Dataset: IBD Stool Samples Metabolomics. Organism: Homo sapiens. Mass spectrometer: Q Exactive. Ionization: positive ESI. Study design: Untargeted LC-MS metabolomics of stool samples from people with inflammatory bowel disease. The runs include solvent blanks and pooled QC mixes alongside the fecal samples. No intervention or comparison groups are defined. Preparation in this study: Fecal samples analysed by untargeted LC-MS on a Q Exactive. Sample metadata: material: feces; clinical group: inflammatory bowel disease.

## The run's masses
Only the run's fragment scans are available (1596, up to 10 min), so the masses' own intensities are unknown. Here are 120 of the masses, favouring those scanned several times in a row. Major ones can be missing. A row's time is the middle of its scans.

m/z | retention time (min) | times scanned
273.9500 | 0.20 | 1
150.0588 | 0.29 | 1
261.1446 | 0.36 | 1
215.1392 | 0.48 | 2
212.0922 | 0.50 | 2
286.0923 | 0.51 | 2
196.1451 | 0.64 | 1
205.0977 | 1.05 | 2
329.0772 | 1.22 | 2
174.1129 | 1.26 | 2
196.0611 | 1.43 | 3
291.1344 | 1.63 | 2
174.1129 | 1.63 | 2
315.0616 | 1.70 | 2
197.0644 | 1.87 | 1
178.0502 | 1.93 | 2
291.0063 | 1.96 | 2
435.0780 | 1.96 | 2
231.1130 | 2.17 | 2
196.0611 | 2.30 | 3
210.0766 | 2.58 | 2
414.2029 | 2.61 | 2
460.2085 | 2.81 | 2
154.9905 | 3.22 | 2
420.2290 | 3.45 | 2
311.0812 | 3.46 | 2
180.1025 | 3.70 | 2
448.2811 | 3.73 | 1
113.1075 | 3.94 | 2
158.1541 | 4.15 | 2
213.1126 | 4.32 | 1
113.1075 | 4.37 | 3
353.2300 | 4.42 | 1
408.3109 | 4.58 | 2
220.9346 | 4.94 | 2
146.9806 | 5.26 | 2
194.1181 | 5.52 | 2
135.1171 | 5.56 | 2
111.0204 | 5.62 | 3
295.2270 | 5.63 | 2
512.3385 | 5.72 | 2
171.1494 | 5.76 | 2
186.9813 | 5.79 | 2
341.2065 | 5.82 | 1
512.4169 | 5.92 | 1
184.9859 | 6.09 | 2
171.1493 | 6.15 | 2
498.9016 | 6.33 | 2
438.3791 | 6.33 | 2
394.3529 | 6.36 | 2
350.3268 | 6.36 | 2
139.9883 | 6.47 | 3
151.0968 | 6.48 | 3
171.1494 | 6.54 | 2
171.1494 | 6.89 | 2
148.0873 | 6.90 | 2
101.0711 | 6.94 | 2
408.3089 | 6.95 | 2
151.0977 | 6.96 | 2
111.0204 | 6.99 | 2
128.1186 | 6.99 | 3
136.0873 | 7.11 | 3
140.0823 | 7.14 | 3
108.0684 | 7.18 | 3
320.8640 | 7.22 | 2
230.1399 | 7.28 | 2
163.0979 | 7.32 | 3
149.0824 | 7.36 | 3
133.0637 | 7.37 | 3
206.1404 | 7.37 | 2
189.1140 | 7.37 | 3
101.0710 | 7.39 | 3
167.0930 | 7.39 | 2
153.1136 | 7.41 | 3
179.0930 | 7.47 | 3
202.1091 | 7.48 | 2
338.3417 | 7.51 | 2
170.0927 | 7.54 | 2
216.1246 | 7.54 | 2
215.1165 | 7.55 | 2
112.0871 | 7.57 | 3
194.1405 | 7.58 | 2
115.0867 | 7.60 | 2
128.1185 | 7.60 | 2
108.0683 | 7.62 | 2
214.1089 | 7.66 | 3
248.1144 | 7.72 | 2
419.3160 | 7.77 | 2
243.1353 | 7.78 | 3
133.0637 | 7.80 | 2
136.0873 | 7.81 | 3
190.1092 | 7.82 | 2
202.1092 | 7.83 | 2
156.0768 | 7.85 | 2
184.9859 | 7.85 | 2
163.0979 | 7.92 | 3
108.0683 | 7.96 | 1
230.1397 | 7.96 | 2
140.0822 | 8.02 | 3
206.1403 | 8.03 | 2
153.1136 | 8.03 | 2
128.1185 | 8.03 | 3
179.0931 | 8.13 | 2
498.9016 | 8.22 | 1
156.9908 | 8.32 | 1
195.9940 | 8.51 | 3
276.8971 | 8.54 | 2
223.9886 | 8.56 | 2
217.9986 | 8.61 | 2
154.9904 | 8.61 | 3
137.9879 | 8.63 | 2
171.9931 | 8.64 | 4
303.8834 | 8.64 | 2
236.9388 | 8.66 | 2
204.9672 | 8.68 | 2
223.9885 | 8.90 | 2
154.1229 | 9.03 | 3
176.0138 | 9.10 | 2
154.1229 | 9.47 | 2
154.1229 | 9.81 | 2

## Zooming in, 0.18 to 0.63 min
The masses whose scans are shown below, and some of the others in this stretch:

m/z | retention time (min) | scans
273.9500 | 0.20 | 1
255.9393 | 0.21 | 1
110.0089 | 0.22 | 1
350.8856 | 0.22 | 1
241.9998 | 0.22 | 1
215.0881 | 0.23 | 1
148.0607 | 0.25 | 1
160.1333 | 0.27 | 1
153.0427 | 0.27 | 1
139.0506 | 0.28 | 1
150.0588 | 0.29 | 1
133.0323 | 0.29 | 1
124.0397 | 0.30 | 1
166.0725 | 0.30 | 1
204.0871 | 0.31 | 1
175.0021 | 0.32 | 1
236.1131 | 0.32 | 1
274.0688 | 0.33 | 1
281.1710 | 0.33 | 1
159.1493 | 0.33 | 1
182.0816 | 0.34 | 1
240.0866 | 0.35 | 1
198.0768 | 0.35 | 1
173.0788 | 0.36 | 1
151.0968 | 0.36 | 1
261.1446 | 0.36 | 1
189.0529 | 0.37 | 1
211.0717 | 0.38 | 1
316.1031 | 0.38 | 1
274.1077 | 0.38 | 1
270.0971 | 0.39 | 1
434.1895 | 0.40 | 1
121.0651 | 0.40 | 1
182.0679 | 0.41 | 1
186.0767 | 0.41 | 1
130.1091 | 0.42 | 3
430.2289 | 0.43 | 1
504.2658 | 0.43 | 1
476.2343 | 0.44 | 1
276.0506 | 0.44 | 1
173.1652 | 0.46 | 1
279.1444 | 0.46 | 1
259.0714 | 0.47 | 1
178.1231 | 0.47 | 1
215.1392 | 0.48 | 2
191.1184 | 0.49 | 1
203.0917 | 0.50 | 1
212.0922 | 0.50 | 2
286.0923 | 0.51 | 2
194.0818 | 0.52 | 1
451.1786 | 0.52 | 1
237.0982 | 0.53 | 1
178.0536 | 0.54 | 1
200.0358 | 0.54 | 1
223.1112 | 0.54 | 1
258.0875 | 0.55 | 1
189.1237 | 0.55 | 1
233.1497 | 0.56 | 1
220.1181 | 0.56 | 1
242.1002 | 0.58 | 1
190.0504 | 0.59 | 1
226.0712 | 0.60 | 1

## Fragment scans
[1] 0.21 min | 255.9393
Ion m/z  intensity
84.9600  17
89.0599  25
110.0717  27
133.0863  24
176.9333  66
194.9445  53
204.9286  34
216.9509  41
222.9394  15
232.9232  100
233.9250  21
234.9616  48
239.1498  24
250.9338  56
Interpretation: Likely inorganic or metal-containing ion. (p = 0.80)

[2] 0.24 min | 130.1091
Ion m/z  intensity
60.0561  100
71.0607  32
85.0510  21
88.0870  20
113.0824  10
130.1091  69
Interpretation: Ion C4H12N5+, likely [M+H]+ of C4H11N5; structure open. (p = 0.99). Likely class: Organonitrogen compounds.
Assigned peaks: 71.0607 C3H7N2+ | 88.0870 C3H10N3+ | 113.0824 C4H9N4+ | 130.1091 C4H12N5+ (precursor)

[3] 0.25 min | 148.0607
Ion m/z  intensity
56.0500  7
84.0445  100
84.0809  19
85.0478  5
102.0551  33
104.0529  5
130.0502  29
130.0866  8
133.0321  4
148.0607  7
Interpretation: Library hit: glutamic acid; C5H9NO4; [M+H]+; NC(CCC(=O)O)C(=O)O. Class: Carboxylic acids and derivatives.
Assigned peaks: 56.0500 C3H6N+ | 84.0445 C4H6NO+ | 102.0551 C4H8NO2+ | 130.0502 C5H8NO3+ | 148.0607 C5H10NO4+ (precursor)

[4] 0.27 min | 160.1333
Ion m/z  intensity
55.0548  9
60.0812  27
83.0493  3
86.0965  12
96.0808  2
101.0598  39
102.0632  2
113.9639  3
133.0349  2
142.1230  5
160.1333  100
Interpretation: Composition C8H18NO2+; not identified further. (p = 1.00).
Assigned peaks: 55.0548 C4H7+ | 60.0812 C3H10N+ | 83.0493 C5H7O+ | 86.0965 C5H12N+ | 96.0808 C6H10N+ | 101.0598 C5H9O2+ | 142.1230 C8H16NO+ | 160.1333 C8H18NO2+ (precursor)

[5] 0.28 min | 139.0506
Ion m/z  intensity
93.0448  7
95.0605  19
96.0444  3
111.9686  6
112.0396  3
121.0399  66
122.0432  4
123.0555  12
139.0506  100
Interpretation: C6H6N2O2, [M+H]+: Urocanic acid or an isomer (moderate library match). O=C(O)C=Cc1c[nH]cn1. Class: Azoles.
Assigned peaks: 93.0448 C5H5N2+ | 95.0605 C5H7N2+ | 121.0399 C6H5N2O+ | 139.0506 C6H7N2O2+ (precursor)

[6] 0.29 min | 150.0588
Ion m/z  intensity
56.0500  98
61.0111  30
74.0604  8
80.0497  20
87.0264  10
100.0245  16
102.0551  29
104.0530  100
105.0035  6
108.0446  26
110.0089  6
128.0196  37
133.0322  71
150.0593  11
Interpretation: Formula C5H11NO2S, ion [M+H]+. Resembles Methionine (O=C(O)C(N)CCSC) but not peak for peak; possibly an isomer.
Assigned peaks: 56.0500 C3H6N+ | 61.0111 C2H5S+ | 74.0604 C3H8NO+ | 87.0264 C4H7S+ | 102.0551 C4H8NO2+ | 104.0530 C4H10NS+ | 133.0322 C5H9O2S+ | 150.0593 C5H12NO2S+ (precursor)

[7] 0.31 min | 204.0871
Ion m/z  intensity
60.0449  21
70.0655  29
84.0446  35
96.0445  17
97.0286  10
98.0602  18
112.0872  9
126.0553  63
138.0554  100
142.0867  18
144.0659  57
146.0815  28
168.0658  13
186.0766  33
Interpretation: Composition C8H14NO5+; not identified further. (p = 1.00). Likely class: Organooxygen compounds. May be an in-source fragment.
Assigned peaks: 60.0449 C2H6NO+ | 70.0655 C4H8N+ | 84.0446 C4H6NO+ | 96.0445 C5H6NO+ | 97.0286 C5H5O2+ | 98.0602 C5H8NO+ | 126.0553 C6H8NO2+ | 138.0554 C7H8NO2+ | 142.0867 C7H12NO2+ | 144.0659 C6H10NO3+ | 146.0815 C6H12NO3+ | 168.0658 C8H10NO3+ | 186.0766 C8H12NO4+

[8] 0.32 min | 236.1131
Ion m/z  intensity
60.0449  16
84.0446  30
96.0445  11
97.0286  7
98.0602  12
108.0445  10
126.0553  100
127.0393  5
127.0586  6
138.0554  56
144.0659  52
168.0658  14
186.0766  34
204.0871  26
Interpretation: Composition C9H18NO6+; not identified further. (p = 1.00). Likely class: Organooxygen compounds.
Assigned peaks: 60.0449 C2H6NO+ | 84.0446 C4H6NO+ | 96.0445 C5H6NO+ | 97.0286 C5H5O2+ | 98.0602 C5H8NO+ | 108.0445 C6H6NO+ | 126.0553 C6H8NO2+ | 127.0393 C6H7O3+ | 138.0554 C7H8NO2+ | 144.0659 C6H10NO3+ | 168.0658 C8H10NO3+ | 186.0766 C8H12NO4+ | 204.0871 C8H14NO5+

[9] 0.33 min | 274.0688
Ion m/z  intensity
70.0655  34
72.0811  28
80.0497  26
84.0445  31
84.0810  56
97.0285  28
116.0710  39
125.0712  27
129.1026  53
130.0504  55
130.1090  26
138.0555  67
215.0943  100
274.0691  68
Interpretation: Best ion formula, uncertain: C9H17KNO6+. This ion alone may not settle the call. (p = 0.86).
Assigned peaks: 70.0655 C4H8N+ | 72.0811 C4H10N+ | 80.0497 C5H6N+ | 84.0445 C4H6NO+ | 84.0810 C5H10N+ | 97.0285 C5H5O2+ | 116.0710 C5H10NO2+ | 130.0504 C5H8NO3+ | 138.0555 C7H8NO2+ | 274.0691 C9H17KNO6+ (precursor)

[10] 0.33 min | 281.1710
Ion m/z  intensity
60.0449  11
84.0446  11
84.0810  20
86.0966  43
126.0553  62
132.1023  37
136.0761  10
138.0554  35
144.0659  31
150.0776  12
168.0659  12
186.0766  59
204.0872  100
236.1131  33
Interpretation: Best ion formula, uncertain: C11H25N2O6+. (p = 0.59).
Assigned peaks: 60.0449 C2H6NO+ | 84.0446 C4H6NO+ | 84.0810 C5H10N+ | 86.0966 C5H12N+ | 126.0553 C6H8NO2+ | 132.1023 C6H14NO2+ | 136.0761 C8H10NO+ | 138.0554 C7H8NO2+ | 144.0659 C6H10NO3+ | 168.0659 C8H10NO3+ | 186.0766 C8H12NO4+ | 204.0872 C8H14NO5+ | 236.1131 C9H18NO6+
Candidates for C11H21NO6 [M+NH4]+, with the chance of each: CC(=O)NC1C(OC(C)C)OC(CO)C(O)C1O: 23% | CCCOC1OC(CO)C(O)C(O)C1NC(C)=O: 9% | other: 68%

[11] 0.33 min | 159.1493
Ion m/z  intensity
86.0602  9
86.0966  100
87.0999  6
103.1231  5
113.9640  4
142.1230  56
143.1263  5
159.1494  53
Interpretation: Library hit: C3:0 Cadaverine; C8H18N2O; [M+H]+; CCC(=O)NCCCCCN.
Assigned peaks: 86.0602 C4H8NO+ (piece *CNC(=O)CC) | 86.0966 C5H12N+ (piece *CCCCCN) | 103.1231 C5H15N2+ (piece *NCCCCCN) | 142.1230 C8H16NO+ | 159.1494 C8H19N2O+ (precursor)

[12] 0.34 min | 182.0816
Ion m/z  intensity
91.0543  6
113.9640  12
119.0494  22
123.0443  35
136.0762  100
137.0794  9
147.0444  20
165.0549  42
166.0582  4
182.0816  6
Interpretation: [M+H]+, C9H11NO3, NC(Cc1ccc(O)cc1)C(=O)O, Tyrosine [level 2]. Belongs to Organic acids and derivatives > Carboxylic acids and derivatives.
Assigned peaks: 91.0543 C7H7+ | 119.0494 C8H7O+ | 123.0443 C7H7O2+ | 136.0762 C8H10NO+ | 147.0444 C9H7O2+ | 165.0549 C9H9O3+ | 182.0816 C9H12NO3+ (precursor)

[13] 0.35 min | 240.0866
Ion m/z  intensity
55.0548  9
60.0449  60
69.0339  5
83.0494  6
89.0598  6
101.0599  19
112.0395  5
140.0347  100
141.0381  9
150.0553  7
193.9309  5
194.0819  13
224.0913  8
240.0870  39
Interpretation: Ion C11H14NO5+, likely [M+H]+ of C11H13NO5; structure open. (p = 0.82).
Assigned peaks: 55.0548 C4H7+ | 60.0449 C2H6NO+ | 69.0339 C4H5O+ | 83.0494 C5H7O+ | 89.0598 C4H9O2+ | 101.0599 C5H9O2+ | 112.0395 C5H6NO2+ | 140.0347 C6H6NO3+ | 150.0553 C8H8NO2+ | 194.0819 C10H12NO3+ | 240.0870 C11H14NO5+ (precursor)

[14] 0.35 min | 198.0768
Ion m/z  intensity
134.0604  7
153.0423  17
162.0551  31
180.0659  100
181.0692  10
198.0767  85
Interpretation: Ion C9H12NO4+, likely [M+H]+ of C9H11NO4; structure open. (p = 1.00). Likely class: Benzene and substituted derivatives.
Assigned peaks: 134.0604 C8H8NO+ | 153.0423 C7H7NO3+• | 162.0551 C9H8NO2+ | 180.0659 C9H10NO3+ | 198.0767 C9H12NO4+ (precursor)
Candidates for C9H11NO4 [M+H]+, with the chance of each: O=C(O)c1ccc(O)c(NCCO)c1 (in silico): 20% | 2-hydroxy-5-(2-hydroxyethylamino)benzoic acid, O=C(O)c1cc(NCCO)ccc1O: 5% | other: 75%

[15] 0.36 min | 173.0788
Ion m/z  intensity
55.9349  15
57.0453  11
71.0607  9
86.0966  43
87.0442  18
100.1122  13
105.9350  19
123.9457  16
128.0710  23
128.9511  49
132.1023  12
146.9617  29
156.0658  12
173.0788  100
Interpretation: Small ions: 128.0710 C6H10NO2+, 71.0607 C3H7N2+, 57.0453 C2H5N2+.

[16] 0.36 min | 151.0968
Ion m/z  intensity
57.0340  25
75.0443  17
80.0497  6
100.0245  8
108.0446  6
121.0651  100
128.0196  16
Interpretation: Ion C6H15O4+, likely [M+H]+ of C6H14O4; structure open. Much of the strong signal is not assigned to this ion.

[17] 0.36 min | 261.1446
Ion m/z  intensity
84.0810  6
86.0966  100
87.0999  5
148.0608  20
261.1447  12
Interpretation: [M+H]+ of Leu-Glu (C11H20N2O5); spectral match. CC(C)CC(N)C(=O)NC(CCC(=O)O)C(=O)O A positional isomer or stereoisomer could give the same spectrum. Class: Organic acids and derivatives > Carboxylic acids and derivatives.
Assigned peaks: 84.0810 C5H10N+ | 86.0966 C5H12N+ | 148.0608 C5H10NO4+ | 261.1447 C11H21N2O5+ (precursor)

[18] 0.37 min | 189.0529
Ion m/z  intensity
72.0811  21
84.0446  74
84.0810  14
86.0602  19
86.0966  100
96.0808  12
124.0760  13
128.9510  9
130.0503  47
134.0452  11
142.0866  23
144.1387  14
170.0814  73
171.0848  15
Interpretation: Appears at about the same time as scan 16, and the two masses fit one molecule, C6H14O4, as [M+H]+ there and [M+K]+ here. Without that clue: Small ions: 130.0503 C5H8NO3+, 86.0602 C4H8NO+, 84.0810 C5H10N+, 84.0446 C4H6NO+, 72.0811 C4H10N+. Commonly read as 84.0446 (glutamate or glutamine fragment), though other structures fit.

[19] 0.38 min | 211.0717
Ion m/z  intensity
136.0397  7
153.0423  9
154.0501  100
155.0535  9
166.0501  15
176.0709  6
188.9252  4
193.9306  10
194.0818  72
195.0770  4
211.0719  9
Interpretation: Ion C9H11N2O4+, likely [M+H]+ of C9H10N2O4; structure open. (p = 0.93).
Assigned peaks: 136.0397 C7H6NO2+ | 154.0501 C7H8NO3+ | 166.0501 C8H8NO3+ | 211.0719 C9H11N2O4+ (precursor)
Candidates for C9H10N2O4 [M+H]+, with the chance of each: 3-[(2-aminoacetyl)amino]-4-hydroxybenzoic acid, NCC(=O)Nc1cc(C(=O)O)ccc1O: 8% | 5-[(2-aminoacetyl)amino]-2-hydroxybenzoic acid, NCC(=O)Nc1ccc(O)c(C(=O)O)c1: 3% | other: 89%

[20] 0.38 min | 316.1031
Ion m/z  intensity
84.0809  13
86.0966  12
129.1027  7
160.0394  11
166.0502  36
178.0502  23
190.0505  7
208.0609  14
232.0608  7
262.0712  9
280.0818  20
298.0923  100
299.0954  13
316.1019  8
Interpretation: Ion C13H18NO8+, likely [M+H]+ of C13H17NO8; structure open. (p = 0.98).
Assigned peaks: 84.0809 C5H10N+ | 86.0966 C5H12N+ | 160.0394 C9H6NO2+ | 166.0502 C8H8NO3+ | 178.0502 C9H8NO3+ | 190.0505 C10H8NO3+ | 208.0609 C10H10NO4+ | 232.0608 C12H10NO4+ | 262.0712 C13H12NO5+ | 280.0818 C13H14NO6+ | 298.0923 C13H16NO7+ | 316.1019 C13H18NO8+ (precursor)

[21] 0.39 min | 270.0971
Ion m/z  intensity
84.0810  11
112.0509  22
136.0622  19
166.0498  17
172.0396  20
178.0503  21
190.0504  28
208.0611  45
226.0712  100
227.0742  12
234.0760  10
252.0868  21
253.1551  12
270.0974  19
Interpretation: Best ion formula, uncertain: C12H16NO6+. (p = 0.71).
Assigned peaks: 84.0810 C5H10N+ | 166.0498 C8H8NO3+ | 172.0396 C10H6NO2+ | 178.0503 C9H8NO3+ | 190.0504 C10H8NO3+ | 208.0611 C10H10NO4+ | 226.0712 C10H12NO5+ | 234.0760 C12H12NO4+ | 252.0868 C12H14NO5+ | 270.0974 C12H16NO6+ (precursor)

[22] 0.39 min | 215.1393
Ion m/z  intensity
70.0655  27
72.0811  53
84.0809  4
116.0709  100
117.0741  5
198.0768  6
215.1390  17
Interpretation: Putatively Valylproline (C10H18N2O3, [M+H]+): CC(C)C(N)C(=O)N1CCCC1C(=O)O.
Assigned peaks: 70.0655 C4H8N+ pyrrolinium (proline/pyrrolidine immonium) | 72.0811 C4H10N+ valine immonium | 84.0809 C5H10N+ | 116.0709 C5H10NO2+ (piece *N1CCCC1C(=O)O) | 215.1390 C10H19N2O3+ (precursor)

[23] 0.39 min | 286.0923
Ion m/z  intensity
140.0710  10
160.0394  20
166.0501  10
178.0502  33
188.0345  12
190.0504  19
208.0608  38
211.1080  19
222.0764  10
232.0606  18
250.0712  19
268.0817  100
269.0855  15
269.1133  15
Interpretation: Ion C12H16NO7+, likely [M+H]+ of C12H15NO7; structure open. (p = 0.98).
Assigned peaks: 140.0710 C7H10NO2+ | 160.0394 C9H6NO2+ | 166.0501 C8H8NO3+ | 178.0502 C9H8NO3+ | 188.0345 C10H6NO3+ | 190.0504 C10H8NO3+ | 208.0608 C10H10NO4+ | 222.0764 C11H12NO4+ | 232.0606 C12H10NO4+ | 250.0712 C12H12NO5+ | 268.0817 C12H14NO6+

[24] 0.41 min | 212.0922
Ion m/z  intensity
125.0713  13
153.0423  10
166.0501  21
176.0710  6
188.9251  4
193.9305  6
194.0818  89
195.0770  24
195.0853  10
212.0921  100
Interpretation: Ion C10H14NO4+, likely [M+H]+ of C10H13NO4; structure open. (p = 0.97). Likely class: Benzene and substituted derivatives.
Assigned peaks: 153.0423 C7H7NO3+• | 166.0501 C8H8NO3+ | 176.0710 C10H10NO2+ | 194.0818 C10H12NO3+ | 212.0921 C10H14NO4+ (precursor)
Candidates for C10H13NO4 [M+H]+, with the chance of each: CC(O)CNc1cc(C(=O)O)ccc1O: 17% | O=C(O)c1ccc(O)c(NCCCO)c1 (in silico): 12% | other: 71%

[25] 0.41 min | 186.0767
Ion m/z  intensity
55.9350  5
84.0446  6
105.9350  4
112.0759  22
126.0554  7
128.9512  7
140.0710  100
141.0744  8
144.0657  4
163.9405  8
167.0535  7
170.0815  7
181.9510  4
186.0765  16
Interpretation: Composition C8H12NO4+; not identified further. (p = 1.00).
Assigned peaks: 84.0446 C4H6NO+ | 112.0759 C6H10NO+ | 126.0554 C6H8NO2+ | 140.0710 C7H10NO2+ | 144.0657 C6H10NO3+ | 186.0765 C8H12NO4+ (precursor)
Candidates for C8H11NO4 [M+H]+, with the chance of each: 1-(2-oxopropanoyl)pyrrolidine-2-carboxylic acid, CC(=O)C(=O)N1CCCC1C(=O)O: 23% | other: 77%

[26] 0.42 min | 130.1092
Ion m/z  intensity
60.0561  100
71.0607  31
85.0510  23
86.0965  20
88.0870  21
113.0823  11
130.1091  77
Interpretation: Ion C4H12N5+, likely [M+H]+ of C4H11N5; structure open. (p = 0.99). Likely class: Organonitrogen compounds.
Assigned peaks: 71.0607 C3H7N2+ | 88.0870 C3H10N3+ | 113.0823 C4H9N4+ | 130.1091 C4H12N5+ (precursor)

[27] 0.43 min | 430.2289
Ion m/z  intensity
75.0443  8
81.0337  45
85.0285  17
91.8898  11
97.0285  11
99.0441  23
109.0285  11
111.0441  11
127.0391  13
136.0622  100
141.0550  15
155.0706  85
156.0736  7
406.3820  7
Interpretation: Best ion formula, uncertain: C17H36NO11+. (p = 0.62).
Assigned peaks: 75.0443 C3H7O2+ | 81.0337 C5H5O+ | 85.0285 C4H5O2+ | 97.0285 C5H5O2+ | 99.0441 C5H7O2+ | 109.0285 C6H5O2+ | 111.0441 C6H7O2+ | 127.0391 C6H7O3+ | 141.0550 C7H9O3+ | 155.0706 C8H11O3+

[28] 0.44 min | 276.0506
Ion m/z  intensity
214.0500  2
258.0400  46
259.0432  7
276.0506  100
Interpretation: Ion C13H10NO6+, likely [M+H]+ of C13H9NO6; structure open. (p = 0.97).
Assigned peaks: 214.0500 C12H8NO3+ | 258.0400 C13H8NO5+ | 276.0506 C13H10NO6+ (precursor)

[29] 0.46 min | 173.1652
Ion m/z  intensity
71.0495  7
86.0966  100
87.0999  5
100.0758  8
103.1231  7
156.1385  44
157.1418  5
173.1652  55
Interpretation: Ion C9H21N2O+, likely [M+H]+ of C9H20N2O; structure open. (p = 0.99). Likely class: Carboximidic acids and derivatives.
Assigned peaks: 71.0495 C4H7O+ | 86.0966 C5H12N+ | 100.0758 C5H10NO+ | 103.1231 C5H15N2+ | 156.1385 C9H18NO+ | 173.1652 C9H21N2O+ (precursor)
Candidates for C9H20N2O [M+H]+, with the chance of each: N-(5-aminopentyl)butanamide, CCCC(=O)NCCCCCN (in silico): 11% | N-(5-aminopentyl)-2-methylpropanamide, CC(C)C(=O)NCCCCCN: 5% | other: 84%

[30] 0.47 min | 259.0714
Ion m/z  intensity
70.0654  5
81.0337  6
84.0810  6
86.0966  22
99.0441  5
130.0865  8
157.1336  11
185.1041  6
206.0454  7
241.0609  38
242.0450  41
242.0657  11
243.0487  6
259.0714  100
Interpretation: Ion C13H11N2O4+, likely [M+H]+ of C13H10N2O4; structure open. (p = 0.79).
Assigned peaks: 81.0337 C5H5O+ | 99.0441 C5H7O2+ | 206.0454 C10H8NO4+ | 241.0609 C13H9N2O3+ | 242.0450 C13H8NO4+ | 259.0714 C13H11N2O4+ (precursor)

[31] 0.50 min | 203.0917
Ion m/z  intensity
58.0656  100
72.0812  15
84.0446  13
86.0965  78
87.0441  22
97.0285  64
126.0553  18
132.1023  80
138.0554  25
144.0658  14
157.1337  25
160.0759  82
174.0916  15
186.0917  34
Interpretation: Small ions: 144.0658 C6H10NO3+, 138.0554 C7H8NO2+, 126.0553 C6H8NO2+, 97.0285 C5H5O2+, 87.0441 C4H7O2+, 84.0446 C4H6NO+, 72.0812 C4H10N+, 58.0656 C3H8N+.

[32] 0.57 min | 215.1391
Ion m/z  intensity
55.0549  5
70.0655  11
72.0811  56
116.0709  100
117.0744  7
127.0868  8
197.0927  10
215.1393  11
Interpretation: [M+H]+, C10H18N2O3, CC(C)C(N)C(=O)N1CCCC1C(=O)O, Valylproline [level 2].
Assigned peaks: 55.0549 C4H7+ | 70.0655 C4H8N+ pyrrolinium (proline/pyrrolidine immonium) | 72.0811 C4H10N+ valine immonium | 116.0709 C5H10NO2+ (piece *N1CCCC1C(=O)O) | 215.1393 C10H19N2O3+ (precursor)

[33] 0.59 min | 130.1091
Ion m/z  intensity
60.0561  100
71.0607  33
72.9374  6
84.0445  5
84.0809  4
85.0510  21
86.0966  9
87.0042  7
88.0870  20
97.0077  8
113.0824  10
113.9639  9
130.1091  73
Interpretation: Ion C4H12N5+, likely [M+H]+ of C4H11N5; structure open. (p = 0.98). Likely class: Organonitrogen compounds.
Assigned peaks: 71.0607 C3H7N2+ | 88.0870 C3H10N3+ | 113.0824 C4H9N4+ | 130.1091 C4H12N5+ (precursor)

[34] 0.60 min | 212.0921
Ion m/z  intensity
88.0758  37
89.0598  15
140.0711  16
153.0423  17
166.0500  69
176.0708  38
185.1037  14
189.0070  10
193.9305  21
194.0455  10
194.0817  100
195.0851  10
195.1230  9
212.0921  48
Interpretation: Ion C10H14NO4+, likely [M+H]+ of C10H13NO4; structure open. (p = 0.96). Likely class: Benzene and substituted derivatives.
Assigned peaks: 88.0758 C4H10NO+ | 89.0598 C4H9O2+ | 140.0711 C7H10NO2+ | 153.0423 C7H7NO3+• | 166.0500 C8H8NO3+ | 176.0708 C10H10NO2+ | 194.0817 C10H12NO3+ | 212.0921 C10H14NO4+ (precursor)
Candidates for C10H13NO4 [M+H]+, with the chance of each: CC(O)CNc1cc(C(=O)O)ccc1O: 17% | O=C(O)c1ccc(O)c(NCCCO)c1 (in silico): 12% | other: 71%

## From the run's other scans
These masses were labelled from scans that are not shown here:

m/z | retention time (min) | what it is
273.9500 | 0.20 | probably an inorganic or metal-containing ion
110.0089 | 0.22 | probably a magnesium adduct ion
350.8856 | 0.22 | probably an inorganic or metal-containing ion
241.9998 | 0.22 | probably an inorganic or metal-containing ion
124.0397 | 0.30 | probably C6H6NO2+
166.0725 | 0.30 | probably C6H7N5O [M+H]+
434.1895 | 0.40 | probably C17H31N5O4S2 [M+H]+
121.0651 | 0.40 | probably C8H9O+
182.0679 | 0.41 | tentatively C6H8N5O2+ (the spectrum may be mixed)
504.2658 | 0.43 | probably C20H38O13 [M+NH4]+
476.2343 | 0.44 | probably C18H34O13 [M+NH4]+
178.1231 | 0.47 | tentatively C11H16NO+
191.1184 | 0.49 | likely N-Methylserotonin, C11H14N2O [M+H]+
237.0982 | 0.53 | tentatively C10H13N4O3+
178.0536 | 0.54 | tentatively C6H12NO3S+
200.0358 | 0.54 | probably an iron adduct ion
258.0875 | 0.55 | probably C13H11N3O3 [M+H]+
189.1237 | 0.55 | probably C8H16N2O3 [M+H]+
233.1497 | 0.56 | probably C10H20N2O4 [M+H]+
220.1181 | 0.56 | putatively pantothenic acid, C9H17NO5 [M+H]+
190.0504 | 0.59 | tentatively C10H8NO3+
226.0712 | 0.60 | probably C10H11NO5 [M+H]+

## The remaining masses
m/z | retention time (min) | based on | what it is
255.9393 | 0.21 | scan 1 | probably an inorganic or metal-containing ion
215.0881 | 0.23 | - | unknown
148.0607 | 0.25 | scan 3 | putatively glutamic acid, C5H9NO4 [M+H]+
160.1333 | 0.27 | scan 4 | C8H18NO2+
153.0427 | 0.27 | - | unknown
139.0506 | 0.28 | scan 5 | tentatively Urocanic acid or an isomer, C6H6N2O2 [M+H]+
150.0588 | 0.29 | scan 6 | tentatively Methionine or an isomer, C5H11NO2S [M+H]+
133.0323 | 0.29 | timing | probably [M+H-NH3]+ of the molecule that gives 150.0588 (tentatively Methionine or an isomer)
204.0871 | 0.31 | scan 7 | C8H14NO5+
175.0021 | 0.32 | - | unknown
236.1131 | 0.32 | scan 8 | C9H18NO6+
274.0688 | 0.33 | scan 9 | tentatively C9H17KNO6+
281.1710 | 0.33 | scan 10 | tentatively C11H25N2O6+
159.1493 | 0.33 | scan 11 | putatively C3:0 Cadaverine, C8H18N2O [M+H]+
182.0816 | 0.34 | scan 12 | putatively Tyrosine, C9H11NO3 [M+H]+
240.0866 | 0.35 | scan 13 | probably C11H13NO5 [M+H]+
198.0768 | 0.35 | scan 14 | probably C9H11NO4 [M+H]+
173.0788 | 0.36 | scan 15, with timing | probably [M+Na]+ of the molecule that gives 151.0968 (C6H14O4)
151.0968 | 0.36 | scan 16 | probably C6H14O4 [M+H]+ (the spectrum may be mixed)
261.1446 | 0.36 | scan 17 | putatively Leu-Glu or an isomer, C11H20N2O5 [M+H]+
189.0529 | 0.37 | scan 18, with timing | probably [M+K]+ of the molecule that gives 151.0968 (C6H14O4)
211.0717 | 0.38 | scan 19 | probably C9H10N2O4 [M+H]+
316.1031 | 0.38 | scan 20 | probably C13H17NO8 [M+H]+
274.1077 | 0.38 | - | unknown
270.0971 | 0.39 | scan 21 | tentatively C12H16NO6+
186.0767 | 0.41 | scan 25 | C8H12NO4+
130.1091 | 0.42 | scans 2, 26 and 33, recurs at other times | probably C4H11N5 [M+H]+ (perhaps background, or a peak's tail)
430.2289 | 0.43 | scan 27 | tentatively C17H36NO11+
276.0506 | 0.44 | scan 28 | probably C13H9NO6 [M+H]+
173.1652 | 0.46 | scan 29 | probably C9H20N2O [M+H]+
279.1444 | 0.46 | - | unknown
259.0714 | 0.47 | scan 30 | probably C13H10N2O4 [M+H]+
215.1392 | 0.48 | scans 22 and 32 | putatively Valylproline, C10H18N2O3 [M+H]+
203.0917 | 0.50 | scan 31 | unknown
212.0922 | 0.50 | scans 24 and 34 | probably C10H13NO4 [M+H]+
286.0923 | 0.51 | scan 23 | probably C12H15NO7 [M+H]+
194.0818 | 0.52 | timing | probably [M+H-H2O]+ of the molecule that gives 212.0922 (C10H13NO4)
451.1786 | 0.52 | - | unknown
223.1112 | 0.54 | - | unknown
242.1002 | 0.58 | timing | probably [M+Na]+ of the molecule that gives 220.1181 (putatively pantothenic acid)

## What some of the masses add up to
- At 0.29 min, 2 masses probably come from one molecule, tentatively Methionine or an isomer (C5H11NO2S): 150.0588 [M+H]+ and 133.0323 [M+H-NH3]+.
- At 0.36 min, 3 masses probably come from one molecule, C6H14O4: 151.0968 [M+H]+, 173.0788 [M+Na]+ and 189.0529 [M+K]+.
- At 0.50 min, 2 masses probably come from one molecule, C10H13NO4: 212.0922 [M+H]+ and 194.0818 [M+H-H2O]+.
- At 0.56 min, 2 masses probably come from one molecule, putatively pantothenic acid (C9H17NO5): 220.1181 [M+H]+ and 242.1002 [M+Na]+.